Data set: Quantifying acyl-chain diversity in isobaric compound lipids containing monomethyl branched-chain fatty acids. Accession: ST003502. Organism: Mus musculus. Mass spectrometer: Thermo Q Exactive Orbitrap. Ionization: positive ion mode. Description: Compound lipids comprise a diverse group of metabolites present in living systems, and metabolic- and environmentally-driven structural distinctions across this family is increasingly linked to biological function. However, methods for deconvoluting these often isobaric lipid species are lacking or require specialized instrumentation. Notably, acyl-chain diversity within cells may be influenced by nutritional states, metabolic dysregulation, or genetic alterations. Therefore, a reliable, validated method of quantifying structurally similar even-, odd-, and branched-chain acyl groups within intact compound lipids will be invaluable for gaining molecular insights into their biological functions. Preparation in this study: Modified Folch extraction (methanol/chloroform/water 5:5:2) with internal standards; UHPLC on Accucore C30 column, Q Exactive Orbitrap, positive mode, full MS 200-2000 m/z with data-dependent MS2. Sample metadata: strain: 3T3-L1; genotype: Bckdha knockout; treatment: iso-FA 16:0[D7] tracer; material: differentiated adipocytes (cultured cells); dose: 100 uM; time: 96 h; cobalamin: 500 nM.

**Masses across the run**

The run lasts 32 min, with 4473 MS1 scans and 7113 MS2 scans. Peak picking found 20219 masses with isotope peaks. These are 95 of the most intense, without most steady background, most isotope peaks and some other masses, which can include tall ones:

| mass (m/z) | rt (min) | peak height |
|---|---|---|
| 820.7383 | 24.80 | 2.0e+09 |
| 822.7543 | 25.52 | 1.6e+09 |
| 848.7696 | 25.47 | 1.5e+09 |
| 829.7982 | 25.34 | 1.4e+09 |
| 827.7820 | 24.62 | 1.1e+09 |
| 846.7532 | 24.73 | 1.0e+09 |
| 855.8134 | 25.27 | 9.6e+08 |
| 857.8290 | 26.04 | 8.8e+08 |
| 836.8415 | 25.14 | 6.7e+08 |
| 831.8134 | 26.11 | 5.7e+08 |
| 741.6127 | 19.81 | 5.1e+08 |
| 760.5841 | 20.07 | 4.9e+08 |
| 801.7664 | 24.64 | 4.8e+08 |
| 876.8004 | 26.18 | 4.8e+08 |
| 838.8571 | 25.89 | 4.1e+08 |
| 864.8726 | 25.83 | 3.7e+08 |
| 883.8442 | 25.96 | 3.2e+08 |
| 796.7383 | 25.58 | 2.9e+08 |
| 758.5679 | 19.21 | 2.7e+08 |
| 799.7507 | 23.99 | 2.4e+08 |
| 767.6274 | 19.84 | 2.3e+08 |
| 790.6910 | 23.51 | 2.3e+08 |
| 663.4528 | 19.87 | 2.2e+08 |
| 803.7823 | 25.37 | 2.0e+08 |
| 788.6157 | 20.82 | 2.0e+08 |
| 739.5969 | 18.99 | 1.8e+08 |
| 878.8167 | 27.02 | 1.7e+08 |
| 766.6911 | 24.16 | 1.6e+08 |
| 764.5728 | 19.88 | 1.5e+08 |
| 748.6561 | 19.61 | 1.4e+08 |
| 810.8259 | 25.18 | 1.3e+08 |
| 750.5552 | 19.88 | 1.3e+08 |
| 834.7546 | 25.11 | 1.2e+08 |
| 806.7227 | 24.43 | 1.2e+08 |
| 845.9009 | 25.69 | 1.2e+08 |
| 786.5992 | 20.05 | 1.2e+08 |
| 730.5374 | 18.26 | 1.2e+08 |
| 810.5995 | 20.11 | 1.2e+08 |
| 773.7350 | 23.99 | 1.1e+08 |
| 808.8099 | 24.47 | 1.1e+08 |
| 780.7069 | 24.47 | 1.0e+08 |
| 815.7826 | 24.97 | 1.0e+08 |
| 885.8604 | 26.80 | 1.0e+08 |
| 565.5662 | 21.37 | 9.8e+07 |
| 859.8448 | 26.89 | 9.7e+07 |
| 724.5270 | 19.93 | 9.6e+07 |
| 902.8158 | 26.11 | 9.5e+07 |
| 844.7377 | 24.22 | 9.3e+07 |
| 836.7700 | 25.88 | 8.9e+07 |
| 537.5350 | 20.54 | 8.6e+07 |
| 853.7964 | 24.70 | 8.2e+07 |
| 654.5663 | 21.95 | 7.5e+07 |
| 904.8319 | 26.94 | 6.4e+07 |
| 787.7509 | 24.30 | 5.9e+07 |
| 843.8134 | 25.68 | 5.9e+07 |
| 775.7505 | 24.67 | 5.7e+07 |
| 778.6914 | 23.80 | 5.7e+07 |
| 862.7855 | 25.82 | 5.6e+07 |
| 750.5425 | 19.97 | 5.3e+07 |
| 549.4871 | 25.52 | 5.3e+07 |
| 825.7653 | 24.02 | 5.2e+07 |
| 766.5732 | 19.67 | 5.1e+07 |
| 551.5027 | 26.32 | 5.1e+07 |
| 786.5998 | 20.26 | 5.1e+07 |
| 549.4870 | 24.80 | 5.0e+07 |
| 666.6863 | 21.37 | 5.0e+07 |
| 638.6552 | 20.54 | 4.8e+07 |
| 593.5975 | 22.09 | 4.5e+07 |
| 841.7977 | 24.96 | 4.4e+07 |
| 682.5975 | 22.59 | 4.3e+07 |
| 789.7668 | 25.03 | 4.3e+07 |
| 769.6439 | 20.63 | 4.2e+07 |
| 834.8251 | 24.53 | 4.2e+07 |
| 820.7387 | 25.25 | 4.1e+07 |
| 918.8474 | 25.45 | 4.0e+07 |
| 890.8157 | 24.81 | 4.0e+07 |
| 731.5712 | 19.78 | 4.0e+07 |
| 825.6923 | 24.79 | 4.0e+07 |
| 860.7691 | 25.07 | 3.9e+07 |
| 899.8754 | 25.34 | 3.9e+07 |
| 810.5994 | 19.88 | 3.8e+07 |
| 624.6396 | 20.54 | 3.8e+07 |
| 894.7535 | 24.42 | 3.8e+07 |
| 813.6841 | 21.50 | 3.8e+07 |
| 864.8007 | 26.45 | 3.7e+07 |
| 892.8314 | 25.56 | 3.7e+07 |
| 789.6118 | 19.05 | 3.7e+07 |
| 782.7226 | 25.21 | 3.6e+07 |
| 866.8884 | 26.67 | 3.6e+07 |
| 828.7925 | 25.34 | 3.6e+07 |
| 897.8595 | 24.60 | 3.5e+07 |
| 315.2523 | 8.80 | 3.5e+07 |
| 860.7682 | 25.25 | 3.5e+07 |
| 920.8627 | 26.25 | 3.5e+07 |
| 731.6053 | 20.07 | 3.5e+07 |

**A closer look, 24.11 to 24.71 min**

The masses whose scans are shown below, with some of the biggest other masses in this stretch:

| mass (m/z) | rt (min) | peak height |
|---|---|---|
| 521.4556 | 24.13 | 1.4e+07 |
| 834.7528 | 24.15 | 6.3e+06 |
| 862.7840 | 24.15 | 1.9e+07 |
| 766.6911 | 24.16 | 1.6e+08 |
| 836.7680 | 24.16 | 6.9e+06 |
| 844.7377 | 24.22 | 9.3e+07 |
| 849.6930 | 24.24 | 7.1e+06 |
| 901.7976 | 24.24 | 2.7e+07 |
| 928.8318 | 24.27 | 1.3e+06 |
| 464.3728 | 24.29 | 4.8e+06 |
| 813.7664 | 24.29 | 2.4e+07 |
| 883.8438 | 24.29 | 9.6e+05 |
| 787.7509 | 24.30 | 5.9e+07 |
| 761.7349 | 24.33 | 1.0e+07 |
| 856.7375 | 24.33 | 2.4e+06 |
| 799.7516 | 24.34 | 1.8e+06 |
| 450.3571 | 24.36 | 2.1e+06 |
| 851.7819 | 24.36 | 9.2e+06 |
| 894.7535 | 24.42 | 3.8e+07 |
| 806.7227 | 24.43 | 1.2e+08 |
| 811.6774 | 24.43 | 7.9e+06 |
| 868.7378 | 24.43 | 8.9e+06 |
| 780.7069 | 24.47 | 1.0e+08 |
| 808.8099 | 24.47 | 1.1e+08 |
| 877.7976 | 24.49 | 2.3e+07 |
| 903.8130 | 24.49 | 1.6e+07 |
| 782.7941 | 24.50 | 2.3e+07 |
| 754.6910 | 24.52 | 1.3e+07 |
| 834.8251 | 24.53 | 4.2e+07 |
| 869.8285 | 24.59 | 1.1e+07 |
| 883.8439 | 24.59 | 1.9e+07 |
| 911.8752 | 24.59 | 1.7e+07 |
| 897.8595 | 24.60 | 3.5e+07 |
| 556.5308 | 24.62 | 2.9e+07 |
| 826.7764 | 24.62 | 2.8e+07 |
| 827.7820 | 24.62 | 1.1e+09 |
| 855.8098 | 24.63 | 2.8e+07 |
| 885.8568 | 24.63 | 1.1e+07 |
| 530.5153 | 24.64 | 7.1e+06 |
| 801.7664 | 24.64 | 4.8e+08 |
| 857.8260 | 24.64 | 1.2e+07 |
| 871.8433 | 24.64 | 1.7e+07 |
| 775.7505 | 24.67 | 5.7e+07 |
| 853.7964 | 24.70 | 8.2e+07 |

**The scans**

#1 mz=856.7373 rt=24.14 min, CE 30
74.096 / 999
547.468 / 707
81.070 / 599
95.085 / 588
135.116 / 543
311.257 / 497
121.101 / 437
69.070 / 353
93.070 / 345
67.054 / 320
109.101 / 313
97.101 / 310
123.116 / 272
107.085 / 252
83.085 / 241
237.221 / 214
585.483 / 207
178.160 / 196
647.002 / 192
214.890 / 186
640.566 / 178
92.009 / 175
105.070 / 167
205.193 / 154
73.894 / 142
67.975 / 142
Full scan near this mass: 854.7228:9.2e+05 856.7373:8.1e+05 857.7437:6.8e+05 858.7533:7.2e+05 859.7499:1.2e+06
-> The ion is C54H98NO6+. Likely class: Glycerolipids.
Annotated peaks:
  67.054 C5H7+
  69.070 C5H9+
  81.070 C6H9+
  83.085 C6H11+
  93.070 C7H9+
  95.085 C7H11+
  97.101 C7H13+
  105.070 C8H9+
  107.085 C8H11+
  109.101 C8H13+
  121.101 C9H13+
  123.116 C9H15+
  135.116 C10H15+
  237.221 C16H29O+
  311.257 C19H35O3+
  640.566 C42H74NO3+

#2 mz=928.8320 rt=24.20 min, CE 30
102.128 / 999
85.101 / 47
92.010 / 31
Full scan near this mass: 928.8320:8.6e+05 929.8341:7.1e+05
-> Best ion formula, uncertain: C59H110NO6+.
Annotated peaks:
  85.101 C6H13+

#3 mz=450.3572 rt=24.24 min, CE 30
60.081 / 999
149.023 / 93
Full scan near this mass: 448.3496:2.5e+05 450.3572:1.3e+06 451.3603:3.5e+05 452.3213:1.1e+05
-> Best ion formula, uncertain: C27H48NO4+. This scan alone may not settle the call.
Annotated peaks:
  60.081 C3H10N+
  149.023 C8H5O3+

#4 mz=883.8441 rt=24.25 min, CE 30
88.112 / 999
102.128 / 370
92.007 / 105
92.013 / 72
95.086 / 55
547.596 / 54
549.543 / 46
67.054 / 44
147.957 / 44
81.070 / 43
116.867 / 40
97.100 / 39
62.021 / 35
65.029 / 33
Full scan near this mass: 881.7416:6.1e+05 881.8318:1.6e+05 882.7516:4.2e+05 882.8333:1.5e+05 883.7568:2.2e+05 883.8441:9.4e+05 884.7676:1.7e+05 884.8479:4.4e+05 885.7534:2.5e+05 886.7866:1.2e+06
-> By mass alone: 102.128 C6H16N+, 95.086 C7H11+, 88.112 C5H14N+. No confident formula. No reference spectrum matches.

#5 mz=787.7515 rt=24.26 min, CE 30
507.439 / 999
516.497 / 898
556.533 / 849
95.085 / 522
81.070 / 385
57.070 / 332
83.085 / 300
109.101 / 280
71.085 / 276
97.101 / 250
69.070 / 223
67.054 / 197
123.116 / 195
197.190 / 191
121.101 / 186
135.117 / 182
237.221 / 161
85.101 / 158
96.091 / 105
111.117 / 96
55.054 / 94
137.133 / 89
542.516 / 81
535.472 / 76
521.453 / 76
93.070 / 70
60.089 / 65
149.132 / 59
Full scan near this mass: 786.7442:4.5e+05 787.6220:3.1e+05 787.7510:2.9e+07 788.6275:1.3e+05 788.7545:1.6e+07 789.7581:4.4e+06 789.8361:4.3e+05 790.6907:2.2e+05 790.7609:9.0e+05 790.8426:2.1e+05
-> By mass alone: 149.132 C11H17+, 137.133 C10H17+, 135.117 C10H15+, 123.116 C9H15+, 121.101 C9H13+, 111.117 C8H15+, 109.101 C8H13+, 97.101 C7H13+, 95.085 C7H11+, 93.070 C7H9+, 85.101 C6H13+, 83.085 C6H11+, 81.070 C6H9+, 71.085 C5H11+, 69.070 C5H9+, 67.054 C5H7+, 57.070 C4H9+, 55.054 C4H7+. No confident formula. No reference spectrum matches.

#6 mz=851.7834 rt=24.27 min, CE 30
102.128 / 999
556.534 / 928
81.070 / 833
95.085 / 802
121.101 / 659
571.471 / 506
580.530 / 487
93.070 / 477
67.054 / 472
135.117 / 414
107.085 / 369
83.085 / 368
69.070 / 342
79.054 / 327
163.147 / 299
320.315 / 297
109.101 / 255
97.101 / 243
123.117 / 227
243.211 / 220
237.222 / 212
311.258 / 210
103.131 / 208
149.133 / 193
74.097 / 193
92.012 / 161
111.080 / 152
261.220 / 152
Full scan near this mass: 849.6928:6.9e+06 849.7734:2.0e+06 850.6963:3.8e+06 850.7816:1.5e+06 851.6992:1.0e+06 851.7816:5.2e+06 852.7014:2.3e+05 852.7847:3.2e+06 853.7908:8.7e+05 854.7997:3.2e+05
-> By mass alone: 163.147 C12H19+, 135.117 C10H15+, 121.101 C9H13+, 111.080 C7H11O+, 107.085 C8H11+, 102.128 C6H16N+, 97.101 C7H13+, 95.085 C7H11+, 93.070 C7H9+, 83.085 C6H11+, 81.070 C6H9+, 79.054 C6H7+, 74.097 C4H12N+, 69.070 C5H9+, 67.054 C5H7+. No confident formula. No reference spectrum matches.

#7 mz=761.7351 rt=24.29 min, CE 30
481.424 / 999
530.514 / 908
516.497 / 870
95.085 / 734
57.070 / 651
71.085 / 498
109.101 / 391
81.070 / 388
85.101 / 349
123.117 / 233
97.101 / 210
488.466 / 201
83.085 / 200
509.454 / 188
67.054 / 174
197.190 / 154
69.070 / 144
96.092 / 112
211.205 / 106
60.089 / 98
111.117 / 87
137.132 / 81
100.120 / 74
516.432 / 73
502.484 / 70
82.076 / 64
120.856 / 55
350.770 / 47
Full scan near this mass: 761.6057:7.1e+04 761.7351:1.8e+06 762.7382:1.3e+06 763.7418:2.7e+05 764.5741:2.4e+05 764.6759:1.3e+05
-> By mass alone: 137.132 C10H17+, 123.117 C9H15+, 111.117 C8H15+, 109.101 C8H13+, 97.101 C7H13+, 95.085 C7H11+, 85.101 C6H13+, 83.085 C6H11+, 81.070 C6H9+, 71.085 C5H11+, 69.070 C5H9+, 67.054 C5H7+, 57.070 C4H9+. No confident formula. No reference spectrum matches.

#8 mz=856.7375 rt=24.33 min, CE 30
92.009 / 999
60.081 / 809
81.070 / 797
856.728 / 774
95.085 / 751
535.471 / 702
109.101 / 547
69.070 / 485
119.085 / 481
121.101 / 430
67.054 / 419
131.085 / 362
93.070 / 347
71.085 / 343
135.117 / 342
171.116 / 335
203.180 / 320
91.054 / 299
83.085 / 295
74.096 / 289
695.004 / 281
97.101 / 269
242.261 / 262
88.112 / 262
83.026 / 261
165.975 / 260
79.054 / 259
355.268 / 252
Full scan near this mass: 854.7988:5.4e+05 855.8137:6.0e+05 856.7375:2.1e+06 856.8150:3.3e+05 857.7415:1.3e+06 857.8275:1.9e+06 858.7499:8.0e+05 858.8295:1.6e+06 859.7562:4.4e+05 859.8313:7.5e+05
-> By mass alone: 171.116 C13H15+, 135.117 C10H15+, 131.085 C10H11+, 121.101 C9H13+, 119.085 C9H11+, 109.101 C8H13+, 97.101 C7H13+, 95.085 C7H11+, 93.070 C7H9+, 91.054 C7H7+, 88.112 C5H14N+, 83.085 C6H11+, 81.070 C6H9+, 79.054 C6H7+, 74.096 C4H12N+, 71.085 C5H11+, 69.070 C5H9+, 67.054 C5H7+, 60.081 C3H10N+. Possible markers: 91.054 (benzyl or tropylium). No confident formula. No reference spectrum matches.

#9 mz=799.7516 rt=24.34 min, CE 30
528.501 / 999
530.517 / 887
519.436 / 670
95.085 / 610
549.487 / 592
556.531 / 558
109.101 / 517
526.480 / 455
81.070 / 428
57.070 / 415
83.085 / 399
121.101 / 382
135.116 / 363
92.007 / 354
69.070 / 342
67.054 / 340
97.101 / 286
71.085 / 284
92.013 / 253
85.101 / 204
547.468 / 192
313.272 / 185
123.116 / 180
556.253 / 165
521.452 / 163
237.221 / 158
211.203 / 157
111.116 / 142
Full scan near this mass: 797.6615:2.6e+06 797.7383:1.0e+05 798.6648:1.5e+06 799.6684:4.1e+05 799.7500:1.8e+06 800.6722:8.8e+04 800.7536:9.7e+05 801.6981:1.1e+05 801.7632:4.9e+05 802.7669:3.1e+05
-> By mass alone: 135.116 C10H15+, 123.116 C9H15+, 121.101 C9H13+, 111.116 C8H15+, 109.101 C8H13+, 97.101 C7H13+, 95.085 C7H11+, 85.101 C6H13+, 83.085 C6H11+, 81.070 C6H9+, 71.085 C5H11+, 69.070 C5H9+, 67.054 C5H7+, 57.070 C4H9+. No confident formula. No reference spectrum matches.

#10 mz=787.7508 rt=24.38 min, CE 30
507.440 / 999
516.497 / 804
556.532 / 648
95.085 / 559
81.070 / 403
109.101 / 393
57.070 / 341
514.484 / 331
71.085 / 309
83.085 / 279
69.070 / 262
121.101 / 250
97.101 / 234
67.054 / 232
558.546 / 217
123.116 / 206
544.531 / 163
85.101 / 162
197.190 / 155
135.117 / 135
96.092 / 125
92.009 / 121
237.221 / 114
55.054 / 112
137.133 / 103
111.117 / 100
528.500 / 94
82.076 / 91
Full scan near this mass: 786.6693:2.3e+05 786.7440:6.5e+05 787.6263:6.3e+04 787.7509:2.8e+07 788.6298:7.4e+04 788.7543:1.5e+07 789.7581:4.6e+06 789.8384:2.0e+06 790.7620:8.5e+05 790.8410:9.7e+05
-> By mass alone: 135.117 C10H15+, 123.116 C9H15+, 121.101 C9H13+, 111.117 C8H15+, 109.101 C8H13+, 97.101 C7H13+, 95.085 C7H11+, 85.101 C6H13+, 83.085 C6H11+, 81.070 C6H9+, 71.085 C5H11+, 69.070 C5H9+, 67.054 C5H7+, 57.070 C4H9+, 55.054 C4H7+. No confident formula. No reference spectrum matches.

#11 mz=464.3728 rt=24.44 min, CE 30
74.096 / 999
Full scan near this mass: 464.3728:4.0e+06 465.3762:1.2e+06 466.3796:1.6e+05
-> Best ion formula, uncertain: C28H50NO4+.
Annotated peaks:
  74.096 C4H12N+

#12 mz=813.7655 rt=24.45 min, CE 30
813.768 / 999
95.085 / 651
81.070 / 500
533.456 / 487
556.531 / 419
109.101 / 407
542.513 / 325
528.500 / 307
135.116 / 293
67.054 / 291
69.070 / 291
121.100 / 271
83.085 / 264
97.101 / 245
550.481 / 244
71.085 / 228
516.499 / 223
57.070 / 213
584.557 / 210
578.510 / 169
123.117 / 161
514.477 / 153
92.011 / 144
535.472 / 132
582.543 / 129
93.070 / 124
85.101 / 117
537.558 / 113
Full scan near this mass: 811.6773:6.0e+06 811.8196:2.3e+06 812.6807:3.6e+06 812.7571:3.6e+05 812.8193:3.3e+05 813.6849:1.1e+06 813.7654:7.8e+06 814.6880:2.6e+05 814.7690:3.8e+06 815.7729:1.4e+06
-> By mass alone: 135.116 C10H15+, 123.117 C9H15+, 121.100 C9H13+, 109.101 C8H13+, 97.101 C7H13+, 95.085 C7H11+, 93.070 C7H9+, 85.101 C6H13+, 83.085 C6H11+, 81.070 C6H9+, 71.085 C5H11+, 69.070 C5H9+, 67.054 C5H7+, 57.070 C4H9+. No confident formula. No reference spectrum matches.

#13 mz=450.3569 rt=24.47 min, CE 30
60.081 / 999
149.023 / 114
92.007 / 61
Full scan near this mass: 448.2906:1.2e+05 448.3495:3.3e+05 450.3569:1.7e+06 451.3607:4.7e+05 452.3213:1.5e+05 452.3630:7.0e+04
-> The ion is C27H48NO4+. This scan alone may not settle the call.
Annotated peaks:
  60.081 C3H10N+
  149.023 C8H5O3+

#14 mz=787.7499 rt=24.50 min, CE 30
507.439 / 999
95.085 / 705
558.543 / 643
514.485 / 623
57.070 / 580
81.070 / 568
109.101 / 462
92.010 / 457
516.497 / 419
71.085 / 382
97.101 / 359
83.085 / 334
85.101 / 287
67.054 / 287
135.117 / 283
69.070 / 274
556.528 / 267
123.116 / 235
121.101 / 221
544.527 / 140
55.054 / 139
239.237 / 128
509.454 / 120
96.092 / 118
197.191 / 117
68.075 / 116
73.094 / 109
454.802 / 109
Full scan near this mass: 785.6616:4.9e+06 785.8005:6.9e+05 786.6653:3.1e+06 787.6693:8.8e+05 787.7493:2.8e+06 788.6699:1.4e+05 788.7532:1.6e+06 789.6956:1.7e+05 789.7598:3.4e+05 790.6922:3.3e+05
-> By mass alone: 135.117 C10H15+, 123.116 C9H15+, 121.101 C9H13+, 109.101 C8H13+, 97.101 C7H13+, 95.085 C7H11+, 85.101 C6H13+, 83.085 C6H11+, 81.070 C6H9+, 71.085 C5H11+, 69.070 C5H9+, 67.054 C5H7+, 57.070 C4H9+, 55.054 C4H7+. No confident formula. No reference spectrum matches.

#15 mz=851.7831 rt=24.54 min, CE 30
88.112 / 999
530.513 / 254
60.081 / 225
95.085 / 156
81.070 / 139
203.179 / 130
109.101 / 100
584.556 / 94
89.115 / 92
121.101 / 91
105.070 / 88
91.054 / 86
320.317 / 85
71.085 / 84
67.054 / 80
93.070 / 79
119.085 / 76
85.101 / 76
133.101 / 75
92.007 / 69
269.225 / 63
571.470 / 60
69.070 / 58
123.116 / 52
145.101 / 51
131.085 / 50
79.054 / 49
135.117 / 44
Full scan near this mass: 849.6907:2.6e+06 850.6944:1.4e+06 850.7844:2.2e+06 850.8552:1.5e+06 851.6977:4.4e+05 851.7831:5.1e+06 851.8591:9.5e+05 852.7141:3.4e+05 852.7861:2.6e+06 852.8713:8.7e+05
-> By mass alone: 145.101 C11H13+, 133.101 C10H13+, 131.085 C10H11+, 123.116 C9H15+, 121.101 C9H13+, 119.085 C9H11+, 109.101 C8H13+, 105.070 C8H9+, 95.085 C7H11+, 93.070 C7H9+, 91.054 C7H7+, 88.112 C5H14N+, 85.101 C6H13+, 81.070 C6H9+, 71.085 C5H11+, 69.070 C5H9+, 67.054 C5H7+, 60.081 C3H10N+. No confident formula. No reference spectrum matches.

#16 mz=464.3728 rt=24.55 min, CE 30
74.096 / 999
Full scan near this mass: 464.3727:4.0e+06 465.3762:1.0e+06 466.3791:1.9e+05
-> Best ion formula, uncertain: C28H50NO4+.
Annotated peaks:
  74.096 C4H12N+

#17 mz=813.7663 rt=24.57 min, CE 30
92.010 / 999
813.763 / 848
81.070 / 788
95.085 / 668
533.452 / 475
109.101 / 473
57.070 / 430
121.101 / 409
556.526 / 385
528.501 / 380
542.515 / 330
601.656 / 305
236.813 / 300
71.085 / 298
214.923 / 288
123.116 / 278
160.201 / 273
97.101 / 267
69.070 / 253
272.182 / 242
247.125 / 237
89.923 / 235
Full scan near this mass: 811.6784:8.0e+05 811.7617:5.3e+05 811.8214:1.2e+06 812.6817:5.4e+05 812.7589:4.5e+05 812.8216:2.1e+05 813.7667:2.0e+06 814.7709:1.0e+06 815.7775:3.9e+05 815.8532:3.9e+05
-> By mass alone: 123.116 C9H15+, 121.101 C9H13+, 109.101 C8H13+, 97.101 C7H13+, 95.085 C7H11+, 81.070 C6H9+, 71.085 C5H11+, 69.070 C5H9+, 57.070 C4H9+. No confident formula. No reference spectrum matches.

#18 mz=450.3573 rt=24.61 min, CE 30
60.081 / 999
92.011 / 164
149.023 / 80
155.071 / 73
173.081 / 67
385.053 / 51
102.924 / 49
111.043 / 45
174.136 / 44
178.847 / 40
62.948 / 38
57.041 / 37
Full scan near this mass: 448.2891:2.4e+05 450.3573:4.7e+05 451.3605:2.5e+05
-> The ion is C27H48NO4+. This scan alone may not settle the call.
Annotated peaks:
  60.081 C3H10N+
  111.043 C6H7O2+
  149.023 C8H5O3+
  155.071 C8H11O3+
  173.081 C8H13O4+

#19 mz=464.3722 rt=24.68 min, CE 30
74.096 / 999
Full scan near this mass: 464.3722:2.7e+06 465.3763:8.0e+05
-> Best ion formula, uncertain: C28H50NO4+.
Annotated peaks:
  74.096 C4H12N+

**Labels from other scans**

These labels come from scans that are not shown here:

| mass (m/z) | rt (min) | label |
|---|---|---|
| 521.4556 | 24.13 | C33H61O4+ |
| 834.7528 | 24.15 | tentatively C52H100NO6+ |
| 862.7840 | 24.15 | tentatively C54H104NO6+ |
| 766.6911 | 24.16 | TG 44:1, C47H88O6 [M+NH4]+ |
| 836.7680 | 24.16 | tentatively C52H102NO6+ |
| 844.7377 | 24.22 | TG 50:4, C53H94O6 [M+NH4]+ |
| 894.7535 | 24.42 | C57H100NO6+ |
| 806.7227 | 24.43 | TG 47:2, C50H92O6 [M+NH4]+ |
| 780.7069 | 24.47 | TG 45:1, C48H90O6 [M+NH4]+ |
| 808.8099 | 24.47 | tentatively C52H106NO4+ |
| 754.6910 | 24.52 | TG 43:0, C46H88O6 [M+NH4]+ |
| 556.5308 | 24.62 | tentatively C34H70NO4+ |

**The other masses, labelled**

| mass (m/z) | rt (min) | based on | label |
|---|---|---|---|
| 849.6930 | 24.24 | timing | probably [M+Na]+ of the molecule that gives 844.7377 (TG 50:4) |
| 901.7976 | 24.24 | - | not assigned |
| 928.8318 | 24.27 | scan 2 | tentatively C59H110NO6+ |
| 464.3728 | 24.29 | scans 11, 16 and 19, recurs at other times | tentatively C28H50NO4+ (perhaps background, or a peak's tail) |
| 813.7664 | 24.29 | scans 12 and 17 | not assigned |
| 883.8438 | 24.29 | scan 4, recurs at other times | not assigned (perhaps background, or a peak's tail) |
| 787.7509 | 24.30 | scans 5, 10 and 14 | not assigned |
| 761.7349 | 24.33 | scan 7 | not assigned |
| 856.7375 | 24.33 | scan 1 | C54H98NO6+ |
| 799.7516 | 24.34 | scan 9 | not assigned |
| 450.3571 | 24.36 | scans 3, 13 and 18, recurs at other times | tentatively C27H48NO4+ (perhaps background, or a peak's tail) |
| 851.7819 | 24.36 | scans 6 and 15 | not assigned |
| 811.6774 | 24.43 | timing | probably [M+Na]+ of the molecule that gives 806.7227 (TG 47:2) |
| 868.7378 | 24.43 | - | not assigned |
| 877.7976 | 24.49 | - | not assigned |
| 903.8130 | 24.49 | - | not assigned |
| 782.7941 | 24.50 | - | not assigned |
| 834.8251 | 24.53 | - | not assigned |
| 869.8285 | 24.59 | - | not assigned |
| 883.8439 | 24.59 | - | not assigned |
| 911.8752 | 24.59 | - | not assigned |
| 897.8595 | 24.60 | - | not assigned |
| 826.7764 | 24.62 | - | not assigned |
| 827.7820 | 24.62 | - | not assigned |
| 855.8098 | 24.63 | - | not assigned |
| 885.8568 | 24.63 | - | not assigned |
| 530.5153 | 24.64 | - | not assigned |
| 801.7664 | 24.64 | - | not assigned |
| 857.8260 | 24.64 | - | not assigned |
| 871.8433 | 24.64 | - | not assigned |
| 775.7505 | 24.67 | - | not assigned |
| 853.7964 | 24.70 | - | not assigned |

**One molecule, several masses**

- At 24.22 min, 2 masses probably come from one molecule, TG 50:4 (C53H94O6): 844.7377 [M+NH4]+ and 849.6930 [M+Na]+.
- At 24.43 min, 2 masses probably come from one molecule, TG 47:2 (C50H92O6): 806.7227 [M+NH4]+ and 811.6774 [M+Na]+.